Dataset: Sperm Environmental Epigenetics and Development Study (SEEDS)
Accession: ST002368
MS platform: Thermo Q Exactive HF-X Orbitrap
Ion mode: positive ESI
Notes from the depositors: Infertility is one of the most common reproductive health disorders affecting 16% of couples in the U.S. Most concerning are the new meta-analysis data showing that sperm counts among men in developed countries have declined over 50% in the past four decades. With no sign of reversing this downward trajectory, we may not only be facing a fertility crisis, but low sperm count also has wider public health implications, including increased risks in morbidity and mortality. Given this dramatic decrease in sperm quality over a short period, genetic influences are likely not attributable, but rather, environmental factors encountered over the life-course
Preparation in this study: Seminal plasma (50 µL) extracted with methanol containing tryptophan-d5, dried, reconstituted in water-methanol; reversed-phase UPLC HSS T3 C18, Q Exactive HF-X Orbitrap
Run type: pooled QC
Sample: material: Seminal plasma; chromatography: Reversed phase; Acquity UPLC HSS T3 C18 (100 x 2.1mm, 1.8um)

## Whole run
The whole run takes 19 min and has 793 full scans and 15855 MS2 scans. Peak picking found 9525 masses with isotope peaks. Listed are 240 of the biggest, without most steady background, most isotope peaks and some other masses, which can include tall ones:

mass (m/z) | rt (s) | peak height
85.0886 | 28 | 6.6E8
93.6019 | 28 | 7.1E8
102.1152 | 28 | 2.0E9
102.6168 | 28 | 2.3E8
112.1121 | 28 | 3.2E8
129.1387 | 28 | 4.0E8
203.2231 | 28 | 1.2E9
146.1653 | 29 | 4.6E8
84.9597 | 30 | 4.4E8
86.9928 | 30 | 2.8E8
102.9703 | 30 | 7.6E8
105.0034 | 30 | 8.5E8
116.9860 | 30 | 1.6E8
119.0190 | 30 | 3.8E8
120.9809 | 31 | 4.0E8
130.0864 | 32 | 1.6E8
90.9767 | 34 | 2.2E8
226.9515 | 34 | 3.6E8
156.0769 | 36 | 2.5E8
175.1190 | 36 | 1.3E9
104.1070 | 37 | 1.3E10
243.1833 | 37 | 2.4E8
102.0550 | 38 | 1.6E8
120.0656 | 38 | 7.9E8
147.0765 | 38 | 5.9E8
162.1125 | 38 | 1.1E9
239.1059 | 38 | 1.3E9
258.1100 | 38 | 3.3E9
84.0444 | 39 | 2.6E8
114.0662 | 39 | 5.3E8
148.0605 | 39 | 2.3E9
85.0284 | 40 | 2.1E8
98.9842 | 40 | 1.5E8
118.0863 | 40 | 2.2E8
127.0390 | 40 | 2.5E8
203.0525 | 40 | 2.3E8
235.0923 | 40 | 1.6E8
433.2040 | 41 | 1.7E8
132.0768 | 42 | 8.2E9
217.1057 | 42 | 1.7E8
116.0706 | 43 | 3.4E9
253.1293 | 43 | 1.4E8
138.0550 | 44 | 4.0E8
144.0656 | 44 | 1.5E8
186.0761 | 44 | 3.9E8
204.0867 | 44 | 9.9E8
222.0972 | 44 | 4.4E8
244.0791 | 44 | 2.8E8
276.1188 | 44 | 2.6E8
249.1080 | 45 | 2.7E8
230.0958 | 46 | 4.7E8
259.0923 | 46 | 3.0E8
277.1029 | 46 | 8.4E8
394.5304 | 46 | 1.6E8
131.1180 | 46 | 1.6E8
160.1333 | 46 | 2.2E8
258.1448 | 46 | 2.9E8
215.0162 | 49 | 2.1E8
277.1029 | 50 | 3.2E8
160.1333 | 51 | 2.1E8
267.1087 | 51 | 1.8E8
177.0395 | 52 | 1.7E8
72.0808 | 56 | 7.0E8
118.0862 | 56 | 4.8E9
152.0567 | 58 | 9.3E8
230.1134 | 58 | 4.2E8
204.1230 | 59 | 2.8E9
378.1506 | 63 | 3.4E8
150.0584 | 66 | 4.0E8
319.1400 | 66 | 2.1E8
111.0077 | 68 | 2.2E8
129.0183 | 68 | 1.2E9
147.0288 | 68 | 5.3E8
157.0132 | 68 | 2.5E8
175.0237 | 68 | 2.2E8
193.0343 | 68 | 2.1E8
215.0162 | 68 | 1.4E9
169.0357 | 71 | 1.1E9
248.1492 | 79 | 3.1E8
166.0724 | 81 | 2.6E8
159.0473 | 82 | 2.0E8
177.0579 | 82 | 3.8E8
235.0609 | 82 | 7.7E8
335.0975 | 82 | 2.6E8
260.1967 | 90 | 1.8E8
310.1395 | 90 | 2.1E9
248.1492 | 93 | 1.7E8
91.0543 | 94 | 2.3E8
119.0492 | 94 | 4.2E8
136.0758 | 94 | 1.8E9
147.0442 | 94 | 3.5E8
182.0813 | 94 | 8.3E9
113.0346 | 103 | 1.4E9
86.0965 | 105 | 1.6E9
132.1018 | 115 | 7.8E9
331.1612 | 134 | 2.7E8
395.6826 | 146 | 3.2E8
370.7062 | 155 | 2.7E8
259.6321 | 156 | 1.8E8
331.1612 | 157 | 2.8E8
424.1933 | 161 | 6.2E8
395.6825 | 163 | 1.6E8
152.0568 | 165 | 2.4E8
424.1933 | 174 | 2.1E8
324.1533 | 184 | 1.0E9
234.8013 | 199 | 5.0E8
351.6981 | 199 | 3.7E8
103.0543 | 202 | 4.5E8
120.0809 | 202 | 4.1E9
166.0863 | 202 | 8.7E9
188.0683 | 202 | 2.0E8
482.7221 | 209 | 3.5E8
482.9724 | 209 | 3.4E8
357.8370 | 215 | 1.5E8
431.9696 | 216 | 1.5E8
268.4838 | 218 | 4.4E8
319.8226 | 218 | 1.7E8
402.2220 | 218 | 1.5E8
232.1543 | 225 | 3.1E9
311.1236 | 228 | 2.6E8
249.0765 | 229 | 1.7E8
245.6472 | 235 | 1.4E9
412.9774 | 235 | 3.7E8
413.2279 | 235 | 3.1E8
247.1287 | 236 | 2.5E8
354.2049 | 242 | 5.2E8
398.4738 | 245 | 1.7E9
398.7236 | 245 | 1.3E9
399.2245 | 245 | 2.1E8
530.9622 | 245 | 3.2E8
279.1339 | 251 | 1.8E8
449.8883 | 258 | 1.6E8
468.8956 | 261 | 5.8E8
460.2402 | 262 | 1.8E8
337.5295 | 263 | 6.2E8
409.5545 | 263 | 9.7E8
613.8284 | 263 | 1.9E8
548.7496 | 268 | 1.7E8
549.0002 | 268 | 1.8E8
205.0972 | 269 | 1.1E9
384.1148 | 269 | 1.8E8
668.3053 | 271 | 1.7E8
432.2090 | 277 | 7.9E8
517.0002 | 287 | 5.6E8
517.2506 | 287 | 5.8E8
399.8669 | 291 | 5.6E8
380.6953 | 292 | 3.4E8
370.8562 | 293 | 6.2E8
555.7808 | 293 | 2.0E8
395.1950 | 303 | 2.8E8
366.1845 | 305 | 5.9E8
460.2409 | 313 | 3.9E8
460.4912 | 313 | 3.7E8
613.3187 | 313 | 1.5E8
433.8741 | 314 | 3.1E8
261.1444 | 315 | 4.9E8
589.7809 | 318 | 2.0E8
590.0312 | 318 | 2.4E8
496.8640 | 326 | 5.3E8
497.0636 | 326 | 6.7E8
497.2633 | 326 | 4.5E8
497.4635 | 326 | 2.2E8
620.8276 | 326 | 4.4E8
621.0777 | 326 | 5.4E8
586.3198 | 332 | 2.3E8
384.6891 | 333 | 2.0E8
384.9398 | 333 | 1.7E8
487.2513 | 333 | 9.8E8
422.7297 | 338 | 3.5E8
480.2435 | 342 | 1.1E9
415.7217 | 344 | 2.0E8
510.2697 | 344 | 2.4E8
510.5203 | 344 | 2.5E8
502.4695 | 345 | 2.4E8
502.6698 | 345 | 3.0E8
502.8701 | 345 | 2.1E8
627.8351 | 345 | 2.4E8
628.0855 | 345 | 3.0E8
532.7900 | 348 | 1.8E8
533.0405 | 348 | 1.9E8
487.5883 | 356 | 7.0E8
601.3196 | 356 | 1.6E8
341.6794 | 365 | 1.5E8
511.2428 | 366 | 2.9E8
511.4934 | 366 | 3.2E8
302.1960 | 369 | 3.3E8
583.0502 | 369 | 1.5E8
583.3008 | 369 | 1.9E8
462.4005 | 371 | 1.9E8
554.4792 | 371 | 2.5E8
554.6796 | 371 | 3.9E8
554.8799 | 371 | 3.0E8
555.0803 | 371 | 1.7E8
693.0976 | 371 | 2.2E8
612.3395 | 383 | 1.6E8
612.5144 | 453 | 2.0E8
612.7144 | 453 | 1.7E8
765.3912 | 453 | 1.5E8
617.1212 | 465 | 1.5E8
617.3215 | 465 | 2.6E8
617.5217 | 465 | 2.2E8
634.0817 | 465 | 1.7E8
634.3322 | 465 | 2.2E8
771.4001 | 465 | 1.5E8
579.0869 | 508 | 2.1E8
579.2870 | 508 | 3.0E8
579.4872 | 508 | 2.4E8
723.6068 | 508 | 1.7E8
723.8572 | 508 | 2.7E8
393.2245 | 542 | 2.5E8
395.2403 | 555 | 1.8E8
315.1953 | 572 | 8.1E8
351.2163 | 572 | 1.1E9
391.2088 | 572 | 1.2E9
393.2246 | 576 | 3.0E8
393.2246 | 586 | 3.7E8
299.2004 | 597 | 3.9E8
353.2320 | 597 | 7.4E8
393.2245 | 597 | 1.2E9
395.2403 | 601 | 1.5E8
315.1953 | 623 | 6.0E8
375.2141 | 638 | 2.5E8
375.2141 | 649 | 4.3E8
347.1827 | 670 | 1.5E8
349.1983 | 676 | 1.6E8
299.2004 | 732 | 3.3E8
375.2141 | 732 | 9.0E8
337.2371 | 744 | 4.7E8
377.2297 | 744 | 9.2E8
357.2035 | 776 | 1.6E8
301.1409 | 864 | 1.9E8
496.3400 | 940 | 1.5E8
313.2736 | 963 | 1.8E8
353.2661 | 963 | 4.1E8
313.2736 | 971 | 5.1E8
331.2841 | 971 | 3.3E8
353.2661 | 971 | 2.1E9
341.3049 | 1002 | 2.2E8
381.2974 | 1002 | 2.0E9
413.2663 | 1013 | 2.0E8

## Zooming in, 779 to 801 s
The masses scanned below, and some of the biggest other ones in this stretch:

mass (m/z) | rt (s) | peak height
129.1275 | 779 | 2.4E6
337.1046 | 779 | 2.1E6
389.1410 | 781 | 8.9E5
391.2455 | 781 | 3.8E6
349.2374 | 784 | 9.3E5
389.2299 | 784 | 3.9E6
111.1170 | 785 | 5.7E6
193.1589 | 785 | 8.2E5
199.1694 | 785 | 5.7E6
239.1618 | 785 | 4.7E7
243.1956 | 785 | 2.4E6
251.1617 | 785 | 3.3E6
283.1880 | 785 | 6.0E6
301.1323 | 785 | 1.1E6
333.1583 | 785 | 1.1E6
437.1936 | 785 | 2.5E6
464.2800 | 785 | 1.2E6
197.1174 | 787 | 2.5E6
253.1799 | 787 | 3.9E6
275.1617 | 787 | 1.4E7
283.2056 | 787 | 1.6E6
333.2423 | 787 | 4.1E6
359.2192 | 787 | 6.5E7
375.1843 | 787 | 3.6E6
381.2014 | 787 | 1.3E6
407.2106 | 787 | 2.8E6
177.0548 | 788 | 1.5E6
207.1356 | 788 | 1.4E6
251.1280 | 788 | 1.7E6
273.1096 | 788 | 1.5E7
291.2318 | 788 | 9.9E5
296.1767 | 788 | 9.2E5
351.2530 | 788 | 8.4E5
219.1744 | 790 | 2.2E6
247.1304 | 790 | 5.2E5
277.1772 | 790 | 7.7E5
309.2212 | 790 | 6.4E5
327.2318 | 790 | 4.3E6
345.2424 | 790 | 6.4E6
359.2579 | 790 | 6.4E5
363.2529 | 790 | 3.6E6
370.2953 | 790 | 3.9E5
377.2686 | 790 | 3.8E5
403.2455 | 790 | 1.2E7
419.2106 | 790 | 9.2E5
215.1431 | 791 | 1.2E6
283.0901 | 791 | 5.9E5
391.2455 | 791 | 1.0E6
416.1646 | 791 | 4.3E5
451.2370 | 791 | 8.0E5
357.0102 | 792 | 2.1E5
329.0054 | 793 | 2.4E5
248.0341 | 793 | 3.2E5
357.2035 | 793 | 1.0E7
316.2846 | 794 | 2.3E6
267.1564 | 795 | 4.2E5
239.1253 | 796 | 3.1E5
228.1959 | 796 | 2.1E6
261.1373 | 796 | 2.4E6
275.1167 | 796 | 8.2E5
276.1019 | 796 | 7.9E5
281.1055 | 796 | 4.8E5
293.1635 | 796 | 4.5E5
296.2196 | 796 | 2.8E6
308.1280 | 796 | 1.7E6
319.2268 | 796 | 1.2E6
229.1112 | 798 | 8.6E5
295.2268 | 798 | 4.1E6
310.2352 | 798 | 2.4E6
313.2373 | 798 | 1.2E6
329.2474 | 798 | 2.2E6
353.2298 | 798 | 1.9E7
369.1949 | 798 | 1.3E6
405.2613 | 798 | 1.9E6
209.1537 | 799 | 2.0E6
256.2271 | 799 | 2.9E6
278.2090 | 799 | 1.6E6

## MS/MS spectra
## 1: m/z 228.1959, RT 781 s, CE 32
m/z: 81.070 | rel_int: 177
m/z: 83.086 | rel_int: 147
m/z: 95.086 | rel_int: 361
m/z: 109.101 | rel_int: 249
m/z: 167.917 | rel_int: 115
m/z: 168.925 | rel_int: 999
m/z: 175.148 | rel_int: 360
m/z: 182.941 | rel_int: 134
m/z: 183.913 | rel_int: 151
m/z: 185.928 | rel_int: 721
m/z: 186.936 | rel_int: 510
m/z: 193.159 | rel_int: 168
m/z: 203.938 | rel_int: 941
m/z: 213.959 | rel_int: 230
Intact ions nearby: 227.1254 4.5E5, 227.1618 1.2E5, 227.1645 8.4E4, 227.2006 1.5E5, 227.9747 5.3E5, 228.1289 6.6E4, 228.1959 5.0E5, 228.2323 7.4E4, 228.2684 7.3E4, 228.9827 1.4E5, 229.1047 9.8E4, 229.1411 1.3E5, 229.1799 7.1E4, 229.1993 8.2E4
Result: The ion is C13H26NO2+. Another ion of the same compound would help confirm this. Some main peaks are unassigned, so the spectrum may be mixed. The spectrum may be mixed.

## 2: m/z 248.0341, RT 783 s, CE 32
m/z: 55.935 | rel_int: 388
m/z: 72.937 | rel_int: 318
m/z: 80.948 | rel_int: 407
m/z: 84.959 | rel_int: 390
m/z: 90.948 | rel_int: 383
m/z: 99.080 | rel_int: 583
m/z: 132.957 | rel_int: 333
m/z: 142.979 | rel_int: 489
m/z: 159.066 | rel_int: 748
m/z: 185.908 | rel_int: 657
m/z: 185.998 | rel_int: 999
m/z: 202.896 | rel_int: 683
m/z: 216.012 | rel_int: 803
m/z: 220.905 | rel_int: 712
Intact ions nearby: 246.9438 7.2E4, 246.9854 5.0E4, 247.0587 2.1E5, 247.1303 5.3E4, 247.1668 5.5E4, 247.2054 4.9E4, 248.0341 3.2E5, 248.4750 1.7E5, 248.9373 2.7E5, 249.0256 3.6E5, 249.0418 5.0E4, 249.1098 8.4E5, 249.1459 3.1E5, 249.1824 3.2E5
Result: Likely inorganic or metal-containing ion.

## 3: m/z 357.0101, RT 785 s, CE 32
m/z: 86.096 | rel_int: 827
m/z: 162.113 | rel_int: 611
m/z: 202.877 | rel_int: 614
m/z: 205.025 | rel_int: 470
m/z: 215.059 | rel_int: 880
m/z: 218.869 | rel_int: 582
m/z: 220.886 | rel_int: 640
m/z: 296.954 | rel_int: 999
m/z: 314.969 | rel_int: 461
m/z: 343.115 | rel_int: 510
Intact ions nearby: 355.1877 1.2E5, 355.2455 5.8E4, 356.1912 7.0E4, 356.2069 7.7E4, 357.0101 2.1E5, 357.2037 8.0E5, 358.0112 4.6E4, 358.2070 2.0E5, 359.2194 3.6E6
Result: Likely inorganic or metal-containing ion. A better scan would help confirm this. The spectrum may be mixed.

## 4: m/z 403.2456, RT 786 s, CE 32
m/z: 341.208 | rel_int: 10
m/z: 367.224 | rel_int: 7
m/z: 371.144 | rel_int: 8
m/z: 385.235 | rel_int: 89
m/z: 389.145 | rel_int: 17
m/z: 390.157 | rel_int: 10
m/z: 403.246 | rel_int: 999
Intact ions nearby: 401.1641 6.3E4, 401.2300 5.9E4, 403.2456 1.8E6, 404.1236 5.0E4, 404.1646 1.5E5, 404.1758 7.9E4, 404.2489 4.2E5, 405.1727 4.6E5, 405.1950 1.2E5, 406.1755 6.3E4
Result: Ion C22H36NaO5+, likely [M+Na]+ of C22H36O5; structure open. Likely class: Fatty Acyls.
Assigned peaks:
  m/z 341.208 C20H30NaO3+ loss of C2H6O2
  m/z 385.235 C22H34NaO4+ loss of H2O
  m/z 403.246 C22H36NaO5+ precursor

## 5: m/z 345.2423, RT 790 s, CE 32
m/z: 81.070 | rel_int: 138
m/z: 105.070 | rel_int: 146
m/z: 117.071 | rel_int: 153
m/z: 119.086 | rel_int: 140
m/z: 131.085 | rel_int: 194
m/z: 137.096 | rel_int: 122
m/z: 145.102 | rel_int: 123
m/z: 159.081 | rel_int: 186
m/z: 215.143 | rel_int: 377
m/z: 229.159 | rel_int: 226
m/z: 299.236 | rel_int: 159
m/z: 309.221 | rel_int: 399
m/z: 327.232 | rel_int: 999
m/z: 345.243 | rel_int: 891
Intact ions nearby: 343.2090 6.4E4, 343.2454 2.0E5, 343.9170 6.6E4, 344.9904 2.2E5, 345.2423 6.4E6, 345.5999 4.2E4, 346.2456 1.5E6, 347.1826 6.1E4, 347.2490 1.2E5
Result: The ion is C22H33O3+.
Assigned peaks:
  m/z 81.070 C6H9+
  m/z 105.070 C8H9+
  m/z 117.071 C9H9+
  m/z 119.086 C9H11+
  m/z 131.085 C10H11+
  m/z 137.096 C9H13O+
  m/z 145.102 C11H13+
  m/z 159.081 C11H11O+ loss of C11H22O2
  m/z 215.143 C15H19O+ loss of C7H14O2
  m/z 229.159 C16H21O+ loss of C6H12O2
  m/z 299.236 C21H31O+ loss of CH2O2
  m/z 309.221 C22H29O+ loss of 2 H2O
  m/z 327.232 C22H31O2+ loss of H2O
  m/z 345.243 C22H33O3+ precursor

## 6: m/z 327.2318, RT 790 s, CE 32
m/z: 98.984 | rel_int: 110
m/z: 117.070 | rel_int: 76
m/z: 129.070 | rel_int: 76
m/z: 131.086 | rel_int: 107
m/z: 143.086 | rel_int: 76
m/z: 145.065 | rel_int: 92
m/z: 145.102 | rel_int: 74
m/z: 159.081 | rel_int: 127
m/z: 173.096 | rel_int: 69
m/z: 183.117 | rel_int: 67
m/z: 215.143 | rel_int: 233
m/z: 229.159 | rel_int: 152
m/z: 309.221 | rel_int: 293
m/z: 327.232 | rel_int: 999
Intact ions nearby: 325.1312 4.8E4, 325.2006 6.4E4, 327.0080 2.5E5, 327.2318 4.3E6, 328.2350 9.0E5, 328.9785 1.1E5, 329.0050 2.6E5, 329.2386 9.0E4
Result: Elutes with scan 5, and the two masses fit one molecule, C22H32O3, as [M+H]+ there and [M+H-H2O]+ here. That would make the ion C22H31O2+.
Assigned peaks:
  m/z 117.070 C9H9+
  m/z 129.070 C10H9+ loss of C12H22O2
  m/z 131.086 C10H11+ loss of C12H20O2
  m/z 143.086 C11H11+ loss of C11H20O2
  m/z 145.065 C10H9O+ loss of C12H22O
  m/z 145.102 C11H13+ loss of C11H18O2
  m/z 159.081 C11H11O+ loss of C11H20O
  m/z 173.096 C12H13O+ loss of C10H18O
  m/z 183.117 C14H15+ loss of C8H16O2
  m/z 215.143 C15H19O+ loss of C7H12O
  m/z 229.159 C16H21O+ loss of C6H10O
  m/z 309.221 C22H29O+ loss of H2O
  m/z 327.232 C22H31O2+ precursor

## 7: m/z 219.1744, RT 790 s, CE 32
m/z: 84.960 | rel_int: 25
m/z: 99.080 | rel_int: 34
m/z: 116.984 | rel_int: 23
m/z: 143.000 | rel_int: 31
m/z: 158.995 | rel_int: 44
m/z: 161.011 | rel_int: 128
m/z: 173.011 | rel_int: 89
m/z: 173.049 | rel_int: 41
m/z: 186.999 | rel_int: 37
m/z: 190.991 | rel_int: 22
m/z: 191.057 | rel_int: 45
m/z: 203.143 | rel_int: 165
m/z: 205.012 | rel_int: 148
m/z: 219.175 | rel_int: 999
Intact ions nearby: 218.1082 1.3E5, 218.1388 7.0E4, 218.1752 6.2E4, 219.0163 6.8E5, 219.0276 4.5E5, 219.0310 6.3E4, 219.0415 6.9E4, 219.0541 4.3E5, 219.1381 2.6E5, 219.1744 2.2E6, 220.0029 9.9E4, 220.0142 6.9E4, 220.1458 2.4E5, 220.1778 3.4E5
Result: Ion C15H23O+, likely [M+H]+ of C15H22O; structure open.

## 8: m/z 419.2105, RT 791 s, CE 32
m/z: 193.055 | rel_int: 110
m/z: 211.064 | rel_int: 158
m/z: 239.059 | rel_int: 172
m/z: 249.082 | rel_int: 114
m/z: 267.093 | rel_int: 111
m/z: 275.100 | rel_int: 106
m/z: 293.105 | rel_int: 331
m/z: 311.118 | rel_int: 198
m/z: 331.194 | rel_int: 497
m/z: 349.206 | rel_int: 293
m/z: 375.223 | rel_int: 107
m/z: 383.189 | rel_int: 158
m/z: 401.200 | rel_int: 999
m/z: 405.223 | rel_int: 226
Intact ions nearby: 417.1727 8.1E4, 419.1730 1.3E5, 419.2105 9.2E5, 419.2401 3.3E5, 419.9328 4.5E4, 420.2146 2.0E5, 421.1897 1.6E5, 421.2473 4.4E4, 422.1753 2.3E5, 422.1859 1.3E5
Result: Precursor loses H2O to 401.200, 2 H2O to 383.189.

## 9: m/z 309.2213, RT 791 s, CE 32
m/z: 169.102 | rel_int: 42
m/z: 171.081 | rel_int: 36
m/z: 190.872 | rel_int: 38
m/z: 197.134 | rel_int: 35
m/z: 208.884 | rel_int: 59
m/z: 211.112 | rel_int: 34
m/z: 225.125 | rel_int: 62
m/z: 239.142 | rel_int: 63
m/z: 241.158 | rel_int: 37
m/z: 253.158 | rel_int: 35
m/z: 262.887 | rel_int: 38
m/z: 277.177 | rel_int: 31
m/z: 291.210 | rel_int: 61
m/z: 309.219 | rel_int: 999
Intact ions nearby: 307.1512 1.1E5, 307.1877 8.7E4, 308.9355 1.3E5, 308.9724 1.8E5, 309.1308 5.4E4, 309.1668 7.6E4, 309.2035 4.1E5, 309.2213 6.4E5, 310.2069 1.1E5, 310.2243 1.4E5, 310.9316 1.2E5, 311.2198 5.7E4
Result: Appears at about the same time as scan 5, and together they fit one molecule, C22H32O3, as [M+H]+ there and [M+H-2H2O]+ here. From this scan alone: Precursor loses H2O to 291.210, C4H8 to 253.158. Fragments with one fitting formula: 169.102 C13H13+. The spectrum may be mixed.

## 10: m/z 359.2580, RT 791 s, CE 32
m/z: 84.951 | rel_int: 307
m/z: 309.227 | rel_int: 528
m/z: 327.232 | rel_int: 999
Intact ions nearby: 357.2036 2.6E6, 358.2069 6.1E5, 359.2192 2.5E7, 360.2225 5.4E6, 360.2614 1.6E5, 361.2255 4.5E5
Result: The ion is C23H35O3+.
Assigned peaks:
  m/z 327.232 C22H31O2+ loss of CH4O
Candidates for C23H34O3 [M+H]+, with the chance of each:
  0.14 Dasyscyphin B, COCc1cc(O)c2c(c1O)C1(C)CCC3C(C)(C)CCCC3(C)C1C2
  0.86 not listed

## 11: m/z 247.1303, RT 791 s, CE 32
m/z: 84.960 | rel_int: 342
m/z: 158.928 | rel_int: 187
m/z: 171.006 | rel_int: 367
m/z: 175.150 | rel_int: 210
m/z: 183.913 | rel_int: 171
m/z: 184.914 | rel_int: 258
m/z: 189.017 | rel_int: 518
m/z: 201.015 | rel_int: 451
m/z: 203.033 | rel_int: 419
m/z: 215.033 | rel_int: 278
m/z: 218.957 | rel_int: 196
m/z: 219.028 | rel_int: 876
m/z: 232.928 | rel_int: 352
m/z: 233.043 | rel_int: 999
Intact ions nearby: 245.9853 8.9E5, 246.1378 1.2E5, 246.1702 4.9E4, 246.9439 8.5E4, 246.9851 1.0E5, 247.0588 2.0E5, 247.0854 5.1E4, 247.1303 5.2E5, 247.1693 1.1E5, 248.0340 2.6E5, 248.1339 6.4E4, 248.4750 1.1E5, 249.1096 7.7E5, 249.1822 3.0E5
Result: Unknown. The spectrum may be mixed.

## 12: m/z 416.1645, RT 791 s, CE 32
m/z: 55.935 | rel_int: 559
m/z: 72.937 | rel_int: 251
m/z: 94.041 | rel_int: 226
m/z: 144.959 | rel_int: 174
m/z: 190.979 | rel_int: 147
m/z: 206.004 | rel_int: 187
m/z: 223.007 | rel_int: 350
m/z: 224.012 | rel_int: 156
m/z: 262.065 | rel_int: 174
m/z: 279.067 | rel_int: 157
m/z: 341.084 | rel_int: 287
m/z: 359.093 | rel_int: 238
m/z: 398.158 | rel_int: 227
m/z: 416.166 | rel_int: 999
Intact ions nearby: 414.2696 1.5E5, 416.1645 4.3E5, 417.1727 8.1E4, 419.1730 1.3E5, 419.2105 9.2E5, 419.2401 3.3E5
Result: Probably not a sample metabolite as such: iron adduct ion, FeC14H36N2O6S+.

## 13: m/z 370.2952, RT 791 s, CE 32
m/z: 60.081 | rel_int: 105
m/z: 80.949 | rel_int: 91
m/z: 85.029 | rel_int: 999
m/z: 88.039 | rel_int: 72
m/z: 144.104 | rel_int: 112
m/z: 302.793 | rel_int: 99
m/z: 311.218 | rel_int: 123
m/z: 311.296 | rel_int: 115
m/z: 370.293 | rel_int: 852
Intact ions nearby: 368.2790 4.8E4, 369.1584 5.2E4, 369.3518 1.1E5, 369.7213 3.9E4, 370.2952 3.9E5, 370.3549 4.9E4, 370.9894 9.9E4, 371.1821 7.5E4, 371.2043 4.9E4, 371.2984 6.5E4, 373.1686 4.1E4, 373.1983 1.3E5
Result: Ranked ion formulas (unconfirmed): C21H40NO4+ 0.75. If C21H40NO4+: assigned product ions: 88.039 C3H6NO2+, 85.029 C4H5O2+, 60.081 C3H10N+.

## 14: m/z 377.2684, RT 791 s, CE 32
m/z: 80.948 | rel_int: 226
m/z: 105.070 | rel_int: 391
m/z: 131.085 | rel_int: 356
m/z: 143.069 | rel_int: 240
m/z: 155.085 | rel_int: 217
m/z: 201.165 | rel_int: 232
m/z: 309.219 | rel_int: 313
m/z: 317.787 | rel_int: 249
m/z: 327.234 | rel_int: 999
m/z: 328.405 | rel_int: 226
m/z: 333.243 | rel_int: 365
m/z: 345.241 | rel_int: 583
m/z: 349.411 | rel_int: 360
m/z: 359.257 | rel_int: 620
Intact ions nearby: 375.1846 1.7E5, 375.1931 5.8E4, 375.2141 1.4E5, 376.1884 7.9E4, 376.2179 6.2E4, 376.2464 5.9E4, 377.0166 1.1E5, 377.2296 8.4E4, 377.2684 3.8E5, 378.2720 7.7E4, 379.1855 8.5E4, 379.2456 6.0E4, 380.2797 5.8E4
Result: Ion formula probably C23H37O4+.

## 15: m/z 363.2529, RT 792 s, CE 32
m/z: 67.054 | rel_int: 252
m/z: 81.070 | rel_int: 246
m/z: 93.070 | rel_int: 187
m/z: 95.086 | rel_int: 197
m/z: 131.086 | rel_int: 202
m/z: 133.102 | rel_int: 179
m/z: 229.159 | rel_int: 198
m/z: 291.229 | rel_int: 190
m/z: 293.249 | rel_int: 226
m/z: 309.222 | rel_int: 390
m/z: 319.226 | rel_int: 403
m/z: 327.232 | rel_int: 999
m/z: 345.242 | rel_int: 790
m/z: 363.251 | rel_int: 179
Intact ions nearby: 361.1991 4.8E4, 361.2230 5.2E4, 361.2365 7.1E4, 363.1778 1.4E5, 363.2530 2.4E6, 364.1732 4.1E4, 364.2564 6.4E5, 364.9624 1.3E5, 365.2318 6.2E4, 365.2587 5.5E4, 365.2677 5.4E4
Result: The ion is C22H35O4+.
Assigned peaks:
  m/z 67.054 C5H7+
  m/z 81.070 C6H9+
  m/z 93.070 C7H9+
  m/z 95.086 C7H11+
  m/z 131.086 C10H11+
  m/z 133.102 C10H13+
  m/z 229.159 C16H21O+ loss of C6H14O3
  m/z 309.222 C22H29O+ loss of 3 H2O
  m/z 327.232 C22H31O2+ loss of 2 H2O
  m/z 345.242 C22H33O3+ loss of H2O
  m/z 363.251 C22H35O4+ precursor

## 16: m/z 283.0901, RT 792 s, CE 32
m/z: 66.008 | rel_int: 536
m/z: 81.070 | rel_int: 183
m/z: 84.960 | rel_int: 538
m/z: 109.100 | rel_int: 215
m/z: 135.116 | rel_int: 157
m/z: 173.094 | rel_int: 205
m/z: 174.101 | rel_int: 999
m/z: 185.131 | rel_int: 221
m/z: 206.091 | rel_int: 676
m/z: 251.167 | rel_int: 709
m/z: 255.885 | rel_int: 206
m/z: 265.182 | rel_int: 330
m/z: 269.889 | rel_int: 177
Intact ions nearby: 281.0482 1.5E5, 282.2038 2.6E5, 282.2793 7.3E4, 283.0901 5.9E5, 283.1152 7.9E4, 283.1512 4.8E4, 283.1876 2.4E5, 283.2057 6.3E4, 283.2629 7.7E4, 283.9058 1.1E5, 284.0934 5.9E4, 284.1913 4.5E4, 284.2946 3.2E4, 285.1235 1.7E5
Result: Fragments with one fitting formula: 81.070 C6H9+.

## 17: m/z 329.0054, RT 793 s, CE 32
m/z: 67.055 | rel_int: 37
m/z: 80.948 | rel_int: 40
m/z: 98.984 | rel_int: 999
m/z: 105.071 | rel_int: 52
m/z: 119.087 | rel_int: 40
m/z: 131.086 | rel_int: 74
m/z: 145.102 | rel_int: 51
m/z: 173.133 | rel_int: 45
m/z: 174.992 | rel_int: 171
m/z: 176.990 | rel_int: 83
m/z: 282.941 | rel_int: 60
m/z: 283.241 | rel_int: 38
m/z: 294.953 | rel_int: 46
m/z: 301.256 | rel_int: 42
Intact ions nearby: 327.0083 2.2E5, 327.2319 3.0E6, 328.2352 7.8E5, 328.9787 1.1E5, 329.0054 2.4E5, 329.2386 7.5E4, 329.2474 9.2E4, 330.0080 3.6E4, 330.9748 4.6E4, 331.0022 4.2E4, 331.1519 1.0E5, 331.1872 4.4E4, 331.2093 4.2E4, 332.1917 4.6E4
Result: Likely inorganic or metal-containing ion. The spectrum may be mixed.

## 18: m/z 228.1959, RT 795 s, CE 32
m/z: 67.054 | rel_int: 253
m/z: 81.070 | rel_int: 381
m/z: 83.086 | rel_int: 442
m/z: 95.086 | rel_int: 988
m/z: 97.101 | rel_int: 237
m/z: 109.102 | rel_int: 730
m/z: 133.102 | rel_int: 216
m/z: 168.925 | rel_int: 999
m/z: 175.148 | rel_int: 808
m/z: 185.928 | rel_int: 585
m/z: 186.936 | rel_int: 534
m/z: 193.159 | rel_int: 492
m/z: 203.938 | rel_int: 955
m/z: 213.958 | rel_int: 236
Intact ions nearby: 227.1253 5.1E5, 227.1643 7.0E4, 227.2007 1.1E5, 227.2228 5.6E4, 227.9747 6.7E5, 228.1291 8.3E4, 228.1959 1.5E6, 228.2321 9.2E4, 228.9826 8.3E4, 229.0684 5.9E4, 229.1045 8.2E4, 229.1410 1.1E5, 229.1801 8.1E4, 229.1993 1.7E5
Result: The ion is C13H26NO2+.
Assigned peaks:
  m/z 67.054 C5H7+ loss of C8H19NO2
  m/z 81.070 C6H9+ loss of C7H17NO2
  m/z 83.086 C6H11+ loss of C7H15NO2
  m/z 95.086 C7H11+ loss of C6H15NO2
  m/z 97.101 C7H13+ loss of C6H13NO2
  m/z 109.102 C8H13+ loss of C5H13NO2
  m/z 133.102 C10H13+
  m/z 175.148 C13H19+ loss of 2 H2O + NH3
  m/z 193.159 C13H21O+ loss of H2O + NH3

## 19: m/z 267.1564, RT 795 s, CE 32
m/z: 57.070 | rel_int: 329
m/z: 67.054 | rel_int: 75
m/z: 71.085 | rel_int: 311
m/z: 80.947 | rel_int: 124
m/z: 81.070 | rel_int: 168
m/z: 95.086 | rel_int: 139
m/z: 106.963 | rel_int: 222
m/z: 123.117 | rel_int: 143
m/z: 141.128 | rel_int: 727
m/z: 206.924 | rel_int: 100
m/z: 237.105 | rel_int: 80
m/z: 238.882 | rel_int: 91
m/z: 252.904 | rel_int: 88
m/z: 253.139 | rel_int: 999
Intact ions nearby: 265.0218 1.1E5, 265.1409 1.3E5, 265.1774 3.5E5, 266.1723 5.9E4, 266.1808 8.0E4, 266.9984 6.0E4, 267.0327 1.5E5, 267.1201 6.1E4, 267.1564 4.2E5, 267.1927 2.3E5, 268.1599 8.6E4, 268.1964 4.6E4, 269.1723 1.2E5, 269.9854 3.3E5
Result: Fragments with one fitting formula: 141.128 C9H17O+, 123.117 C9H15+, 95.086 C7H11+, 81.070 C6H9+, 71.085 C5H11+, 67.054 C5H7+, 57.070 C4H9+. The spectrum may be mixed.

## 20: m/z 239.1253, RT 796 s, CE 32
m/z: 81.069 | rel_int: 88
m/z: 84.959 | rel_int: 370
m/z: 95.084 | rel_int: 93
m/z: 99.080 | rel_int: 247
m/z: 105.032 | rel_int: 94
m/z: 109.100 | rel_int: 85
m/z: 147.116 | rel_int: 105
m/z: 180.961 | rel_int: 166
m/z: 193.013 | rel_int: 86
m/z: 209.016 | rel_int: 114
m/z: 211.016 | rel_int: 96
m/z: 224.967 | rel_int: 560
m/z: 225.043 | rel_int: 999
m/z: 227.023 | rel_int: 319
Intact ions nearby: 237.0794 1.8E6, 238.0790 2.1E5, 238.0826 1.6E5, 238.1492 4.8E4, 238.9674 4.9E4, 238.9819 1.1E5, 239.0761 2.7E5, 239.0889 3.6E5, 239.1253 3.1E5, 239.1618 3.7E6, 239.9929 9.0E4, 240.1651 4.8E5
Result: Likely metal adduct ion. The spectrum may be mixed.

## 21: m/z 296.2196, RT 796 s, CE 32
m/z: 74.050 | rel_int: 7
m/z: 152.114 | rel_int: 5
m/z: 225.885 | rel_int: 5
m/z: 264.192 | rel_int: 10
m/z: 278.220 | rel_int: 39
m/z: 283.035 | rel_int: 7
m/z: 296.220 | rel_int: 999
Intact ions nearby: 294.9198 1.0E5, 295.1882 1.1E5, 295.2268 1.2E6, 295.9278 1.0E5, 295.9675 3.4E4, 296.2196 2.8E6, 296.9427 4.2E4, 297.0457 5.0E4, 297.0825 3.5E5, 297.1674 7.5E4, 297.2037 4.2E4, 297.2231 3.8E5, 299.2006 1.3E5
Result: Likely inorganic or metal-containing ion. A better scan would help confirm this.

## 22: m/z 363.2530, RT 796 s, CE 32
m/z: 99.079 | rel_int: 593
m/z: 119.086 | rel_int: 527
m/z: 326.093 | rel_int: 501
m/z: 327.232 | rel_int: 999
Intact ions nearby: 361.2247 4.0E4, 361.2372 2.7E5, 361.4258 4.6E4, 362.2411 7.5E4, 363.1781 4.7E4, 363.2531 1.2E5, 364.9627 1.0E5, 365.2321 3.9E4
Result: The ion is C22H35O4+.
Assigned peaks:
  m/z 119.086 C9H11+
  m/z 327.232 C22H31O2+ loss of 2 H2O

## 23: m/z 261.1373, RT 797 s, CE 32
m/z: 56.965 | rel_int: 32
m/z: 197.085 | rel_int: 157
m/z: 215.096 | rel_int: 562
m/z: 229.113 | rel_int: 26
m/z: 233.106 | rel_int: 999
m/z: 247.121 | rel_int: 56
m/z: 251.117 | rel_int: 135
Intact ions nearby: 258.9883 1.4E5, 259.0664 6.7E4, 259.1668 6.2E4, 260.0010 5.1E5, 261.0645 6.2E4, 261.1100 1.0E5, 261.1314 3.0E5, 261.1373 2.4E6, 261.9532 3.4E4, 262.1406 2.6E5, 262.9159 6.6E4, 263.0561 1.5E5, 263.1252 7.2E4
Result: Likely metal adduct ion.

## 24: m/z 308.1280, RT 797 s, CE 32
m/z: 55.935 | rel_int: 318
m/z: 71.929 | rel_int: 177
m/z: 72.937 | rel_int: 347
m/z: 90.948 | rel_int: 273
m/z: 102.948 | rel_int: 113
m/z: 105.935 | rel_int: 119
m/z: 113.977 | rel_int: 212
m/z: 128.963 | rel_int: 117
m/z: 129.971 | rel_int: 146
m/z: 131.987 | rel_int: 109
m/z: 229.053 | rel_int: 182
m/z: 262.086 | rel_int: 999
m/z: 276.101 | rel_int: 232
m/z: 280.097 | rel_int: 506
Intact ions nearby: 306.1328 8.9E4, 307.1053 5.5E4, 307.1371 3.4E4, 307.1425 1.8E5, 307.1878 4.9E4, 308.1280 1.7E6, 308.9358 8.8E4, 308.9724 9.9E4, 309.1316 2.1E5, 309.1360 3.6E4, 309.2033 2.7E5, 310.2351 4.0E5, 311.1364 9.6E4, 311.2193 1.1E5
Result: Probably not a sample metabolite as such: iron adduct ion, FeC12H28O5+.

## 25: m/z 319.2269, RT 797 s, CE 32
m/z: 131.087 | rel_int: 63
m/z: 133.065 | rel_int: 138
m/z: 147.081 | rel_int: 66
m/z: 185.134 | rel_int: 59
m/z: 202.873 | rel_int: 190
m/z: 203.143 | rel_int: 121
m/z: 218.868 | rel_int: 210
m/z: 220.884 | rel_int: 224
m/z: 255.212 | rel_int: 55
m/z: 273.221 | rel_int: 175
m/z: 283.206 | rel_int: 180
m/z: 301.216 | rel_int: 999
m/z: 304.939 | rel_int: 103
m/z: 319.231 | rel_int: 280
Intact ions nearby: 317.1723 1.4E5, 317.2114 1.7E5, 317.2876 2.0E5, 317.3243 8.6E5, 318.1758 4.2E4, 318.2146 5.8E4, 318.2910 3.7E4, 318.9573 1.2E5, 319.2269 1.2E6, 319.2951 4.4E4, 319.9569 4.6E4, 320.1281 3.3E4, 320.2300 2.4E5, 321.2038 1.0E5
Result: The ion is C20H31O3+.
Assigned peaks:
  m/z 133.065 C9H9O+ loss of C11H22O2
  m/z 147.081 C10H11O+ loss of C10H20O2
  m/z 203.143 C14H19O+ loss of C6H12O2
  m/z 255.212 C19H27+ loss of CH2O2 + H2O
  m/z 273.221 C19H29O+ loss of CH2O2
  m/z 283.206 C20H27O+ loss of 2 H2O
  m/z 301.216 C20H29O2+ loss of H2O
Candidates, with the chance of each:
  0.46 PGB1, CCCCCC(O)C=CC1=C(CCCCCCC(=O)O)C(=O)CC1 as [M+H-H2O]+
  0.12 alprostadil, CCCCCC(O)C=CC1C(O)CC(=O)C1CCCCCCC(=O)O as [M+H-2H2O]+
  0.10 CCCCCC(O)C=CC1=C(CCCCCCC(=O)O)CCC1=O as [M+H-H2O]+
  0.04 CCCCCC1C(=O)C=CC1C=CC(O)CCCCCCC(=O)O as [M+H-H2O]+
  0.03 CCCCCC1=C(C=CC(O)CCCCCCC(=O)O)C(=O)CC1 as [M+H-H2O]+
  0.25 not listed

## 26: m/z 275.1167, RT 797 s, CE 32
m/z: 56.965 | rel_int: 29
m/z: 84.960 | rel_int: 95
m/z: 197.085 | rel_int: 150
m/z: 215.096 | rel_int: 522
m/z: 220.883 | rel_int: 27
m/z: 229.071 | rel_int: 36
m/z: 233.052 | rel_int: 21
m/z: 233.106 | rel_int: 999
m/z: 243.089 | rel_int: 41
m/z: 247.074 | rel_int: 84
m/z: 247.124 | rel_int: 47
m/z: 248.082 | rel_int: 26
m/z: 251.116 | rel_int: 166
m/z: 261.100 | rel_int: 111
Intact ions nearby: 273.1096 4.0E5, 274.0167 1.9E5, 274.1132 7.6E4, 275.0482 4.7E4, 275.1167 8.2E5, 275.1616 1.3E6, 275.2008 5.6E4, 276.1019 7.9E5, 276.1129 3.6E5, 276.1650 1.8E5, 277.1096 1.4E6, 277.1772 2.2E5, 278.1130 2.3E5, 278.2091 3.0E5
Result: Precursor loses C2H2O to 233.106, C2H4O2 to 215.096. The spectrum may be mixed.

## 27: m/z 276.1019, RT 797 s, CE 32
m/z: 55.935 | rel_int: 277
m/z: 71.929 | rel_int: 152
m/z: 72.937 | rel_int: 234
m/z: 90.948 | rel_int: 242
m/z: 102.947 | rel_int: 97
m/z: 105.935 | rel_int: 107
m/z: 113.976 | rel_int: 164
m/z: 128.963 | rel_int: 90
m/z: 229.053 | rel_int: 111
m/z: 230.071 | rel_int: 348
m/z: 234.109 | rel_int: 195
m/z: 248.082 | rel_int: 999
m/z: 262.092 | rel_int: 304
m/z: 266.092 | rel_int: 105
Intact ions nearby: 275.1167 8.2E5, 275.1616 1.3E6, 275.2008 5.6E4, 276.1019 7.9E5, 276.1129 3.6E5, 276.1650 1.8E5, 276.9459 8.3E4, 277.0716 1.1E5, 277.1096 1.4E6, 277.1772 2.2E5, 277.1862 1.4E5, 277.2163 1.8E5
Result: Probably not a sample metabolite as such: iron adduct ion, FeC11H24O4+.

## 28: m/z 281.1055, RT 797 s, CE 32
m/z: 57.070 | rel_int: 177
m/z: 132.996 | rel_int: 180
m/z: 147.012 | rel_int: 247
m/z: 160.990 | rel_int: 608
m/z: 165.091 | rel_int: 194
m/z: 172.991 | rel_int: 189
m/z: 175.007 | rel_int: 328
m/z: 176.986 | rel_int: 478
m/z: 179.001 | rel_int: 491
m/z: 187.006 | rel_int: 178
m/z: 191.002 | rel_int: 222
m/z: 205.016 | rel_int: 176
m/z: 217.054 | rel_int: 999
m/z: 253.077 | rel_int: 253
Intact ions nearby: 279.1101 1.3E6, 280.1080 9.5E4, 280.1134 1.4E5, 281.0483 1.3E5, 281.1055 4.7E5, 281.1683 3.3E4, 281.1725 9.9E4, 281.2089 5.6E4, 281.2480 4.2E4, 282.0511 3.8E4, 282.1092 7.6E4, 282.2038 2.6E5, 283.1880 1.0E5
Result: Fragments with one fitting formula: 57.070 C4H9+. Ranked ion formulas (unconfirmed): C11H21O6S+ 0.33.

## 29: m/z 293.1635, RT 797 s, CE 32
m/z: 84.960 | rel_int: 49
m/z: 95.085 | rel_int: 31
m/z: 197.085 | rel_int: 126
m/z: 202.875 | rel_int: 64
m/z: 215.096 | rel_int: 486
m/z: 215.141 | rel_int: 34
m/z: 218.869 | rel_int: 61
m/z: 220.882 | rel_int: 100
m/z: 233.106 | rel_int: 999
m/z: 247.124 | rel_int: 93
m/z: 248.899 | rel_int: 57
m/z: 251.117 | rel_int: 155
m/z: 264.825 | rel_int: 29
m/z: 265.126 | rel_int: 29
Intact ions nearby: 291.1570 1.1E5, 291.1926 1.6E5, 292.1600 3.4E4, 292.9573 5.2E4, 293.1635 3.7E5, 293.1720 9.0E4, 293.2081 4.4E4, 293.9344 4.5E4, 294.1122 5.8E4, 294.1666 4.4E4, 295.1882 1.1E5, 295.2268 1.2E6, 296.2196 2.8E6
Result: Likely metal adduct ion.

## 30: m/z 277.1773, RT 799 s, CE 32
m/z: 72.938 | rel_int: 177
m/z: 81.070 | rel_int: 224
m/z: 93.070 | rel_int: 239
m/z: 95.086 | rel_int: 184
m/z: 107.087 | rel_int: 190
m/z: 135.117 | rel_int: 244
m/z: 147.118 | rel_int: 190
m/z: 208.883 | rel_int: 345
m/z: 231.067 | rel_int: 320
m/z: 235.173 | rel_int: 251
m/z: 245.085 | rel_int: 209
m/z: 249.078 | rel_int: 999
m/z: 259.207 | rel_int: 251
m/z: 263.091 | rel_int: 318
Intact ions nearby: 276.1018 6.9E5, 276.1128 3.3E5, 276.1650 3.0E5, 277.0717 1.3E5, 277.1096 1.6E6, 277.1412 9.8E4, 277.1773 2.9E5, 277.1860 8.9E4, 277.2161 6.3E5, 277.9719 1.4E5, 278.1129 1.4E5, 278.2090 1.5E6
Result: Ion formula probably C15H26NaO3+. Another ion of the same compound would help confirm this. The spectrum may be mixed.

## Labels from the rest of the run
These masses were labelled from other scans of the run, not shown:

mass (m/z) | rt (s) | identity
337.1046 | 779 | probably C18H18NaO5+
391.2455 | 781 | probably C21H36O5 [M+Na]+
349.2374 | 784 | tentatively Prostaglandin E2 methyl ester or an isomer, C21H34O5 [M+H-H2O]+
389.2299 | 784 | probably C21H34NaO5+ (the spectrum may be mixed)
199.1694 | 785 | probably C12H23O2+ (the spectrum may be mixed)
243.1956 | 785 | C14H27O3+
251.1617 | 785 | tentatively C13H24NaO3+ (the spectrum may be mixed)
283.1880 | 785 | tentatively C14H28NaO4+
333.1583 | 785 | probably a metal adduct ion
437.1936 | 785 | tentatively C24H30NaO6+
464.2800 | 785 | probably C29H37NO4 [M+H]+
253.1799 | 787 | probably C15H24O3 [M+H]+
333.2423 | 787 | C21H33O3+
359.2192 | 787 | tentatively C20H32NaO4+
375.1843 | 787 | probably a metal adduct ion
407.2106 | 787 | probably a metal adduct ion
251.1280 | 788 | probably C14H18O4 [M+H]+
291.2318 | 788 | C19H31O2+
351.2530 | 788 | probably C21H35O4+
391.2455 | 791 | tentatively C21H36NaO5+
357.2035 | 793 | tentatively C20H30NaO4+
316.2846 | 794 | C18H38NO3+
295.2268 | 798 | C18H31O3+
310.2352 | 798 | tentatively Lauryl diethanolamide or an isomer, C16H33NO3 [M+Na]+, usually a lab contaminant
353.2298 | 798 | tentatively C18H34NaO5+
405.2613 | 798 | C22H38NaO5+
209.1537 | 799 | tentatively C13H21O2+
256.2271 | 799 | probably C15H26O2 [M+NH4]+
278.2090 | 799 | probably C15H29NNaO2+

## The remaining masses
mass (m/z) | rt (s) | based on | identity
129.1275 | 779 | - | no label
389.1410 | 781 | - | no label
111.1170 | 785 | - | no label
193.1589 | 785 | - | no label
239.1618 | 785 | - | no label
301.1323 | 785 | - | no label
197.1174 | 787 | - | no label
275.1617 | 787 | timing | probably [M+Na]+ of the molecule that gives 253.1799 (C15H24O3)
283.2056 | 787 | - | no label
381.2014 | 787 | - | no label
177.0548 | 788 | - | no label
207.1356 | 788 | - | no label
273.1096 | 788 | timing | probably [M+Na]+ of the molecule that gives 251.1280 (C14H18O4)
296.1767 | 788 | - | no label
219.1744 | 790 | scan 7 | probably C15H22O [M+H]+
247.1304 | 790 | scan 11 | no label
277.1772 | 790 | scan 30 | tentatively C15H26NaO3+ (the spectrum may be mixed)
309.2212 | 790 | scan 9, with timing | probably an in-source fragment of the molecule that gives 363.2529 (C22H34O4)
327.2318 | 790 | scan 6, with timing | probably [M+H-2H2O]+ of the molecule that gives 363.2529 (C22H34O4)
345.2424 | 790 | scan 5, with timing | probably [M+H-H2O]+ of the molecule that gives 363.2529 (C22H34O4)
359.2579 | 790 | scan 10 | C23H35O3+
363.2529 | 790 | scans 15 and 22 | C22H35O4+, which with 345.2424, 327.2318 and 309.2212 fits [M+H]+ of C22H34O4
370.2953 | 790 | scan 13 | no label
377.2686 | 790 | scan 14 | tentatively C23H37O4+
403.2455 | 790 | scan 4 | probably C22H36O5 [M+Na]+
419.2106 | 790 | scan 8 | no label
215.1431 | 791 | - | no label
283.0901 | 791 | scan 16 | no label
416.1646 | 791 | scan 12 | probably an iron adduct ion
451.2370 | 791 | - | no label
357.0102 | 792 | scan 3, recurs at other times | probably an inorganic or metal-containing ion (perhaps background, or a peak's tail)
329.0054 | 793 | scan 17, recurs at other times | probably an inorganic or metal-containing ion (perhaps background, or a peak's tail)
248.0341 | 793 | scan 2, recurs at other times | probably an inorganic or metal-containing ion (perhaps background, or a peak's tail)
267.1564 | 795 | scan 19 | no label
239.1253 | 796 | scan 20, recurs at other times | probably a metal adduct ion (perhaps background, or a peak's tail)
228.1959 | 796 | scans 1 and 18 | probably C13H26NO2+ (the spectrum may be mixed)
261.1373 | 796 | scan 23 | probably a metal adduct ion
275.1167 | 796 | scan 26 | no label
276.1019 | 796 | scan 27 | probably an iron adduct ion
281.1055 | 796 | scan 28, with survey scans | probably an isotope peak of 279.1100
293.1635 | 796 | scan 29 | probably a metal adduct ion
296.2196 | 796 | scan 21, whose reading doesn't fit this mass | no label
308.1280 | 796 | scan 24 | probably an iron adduct ion
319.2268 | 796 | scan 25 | C20H31O3+
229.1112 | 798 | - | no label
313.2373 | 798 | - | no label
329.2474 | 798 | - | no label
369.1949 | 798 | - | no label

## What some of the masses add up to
- At 787 s, 2 masses probably come from one molecule, C15H24O3: 253.1799 [M+H]+ and 275.1617 [M+Na]+.
- At 788 s, 2 masses probably come from one molecule, C14H18O4: 251.1280 [M+H]+ and 273.1096 [M+Na]+.
- At 790 s, 4 masses probably come from one molecule, C22H34O4: 363.2529 [M+H]+, 345.2424 [M+H-H2O]+, 327.2318 [M+H-2H2O]+ and 309.2212 fragment.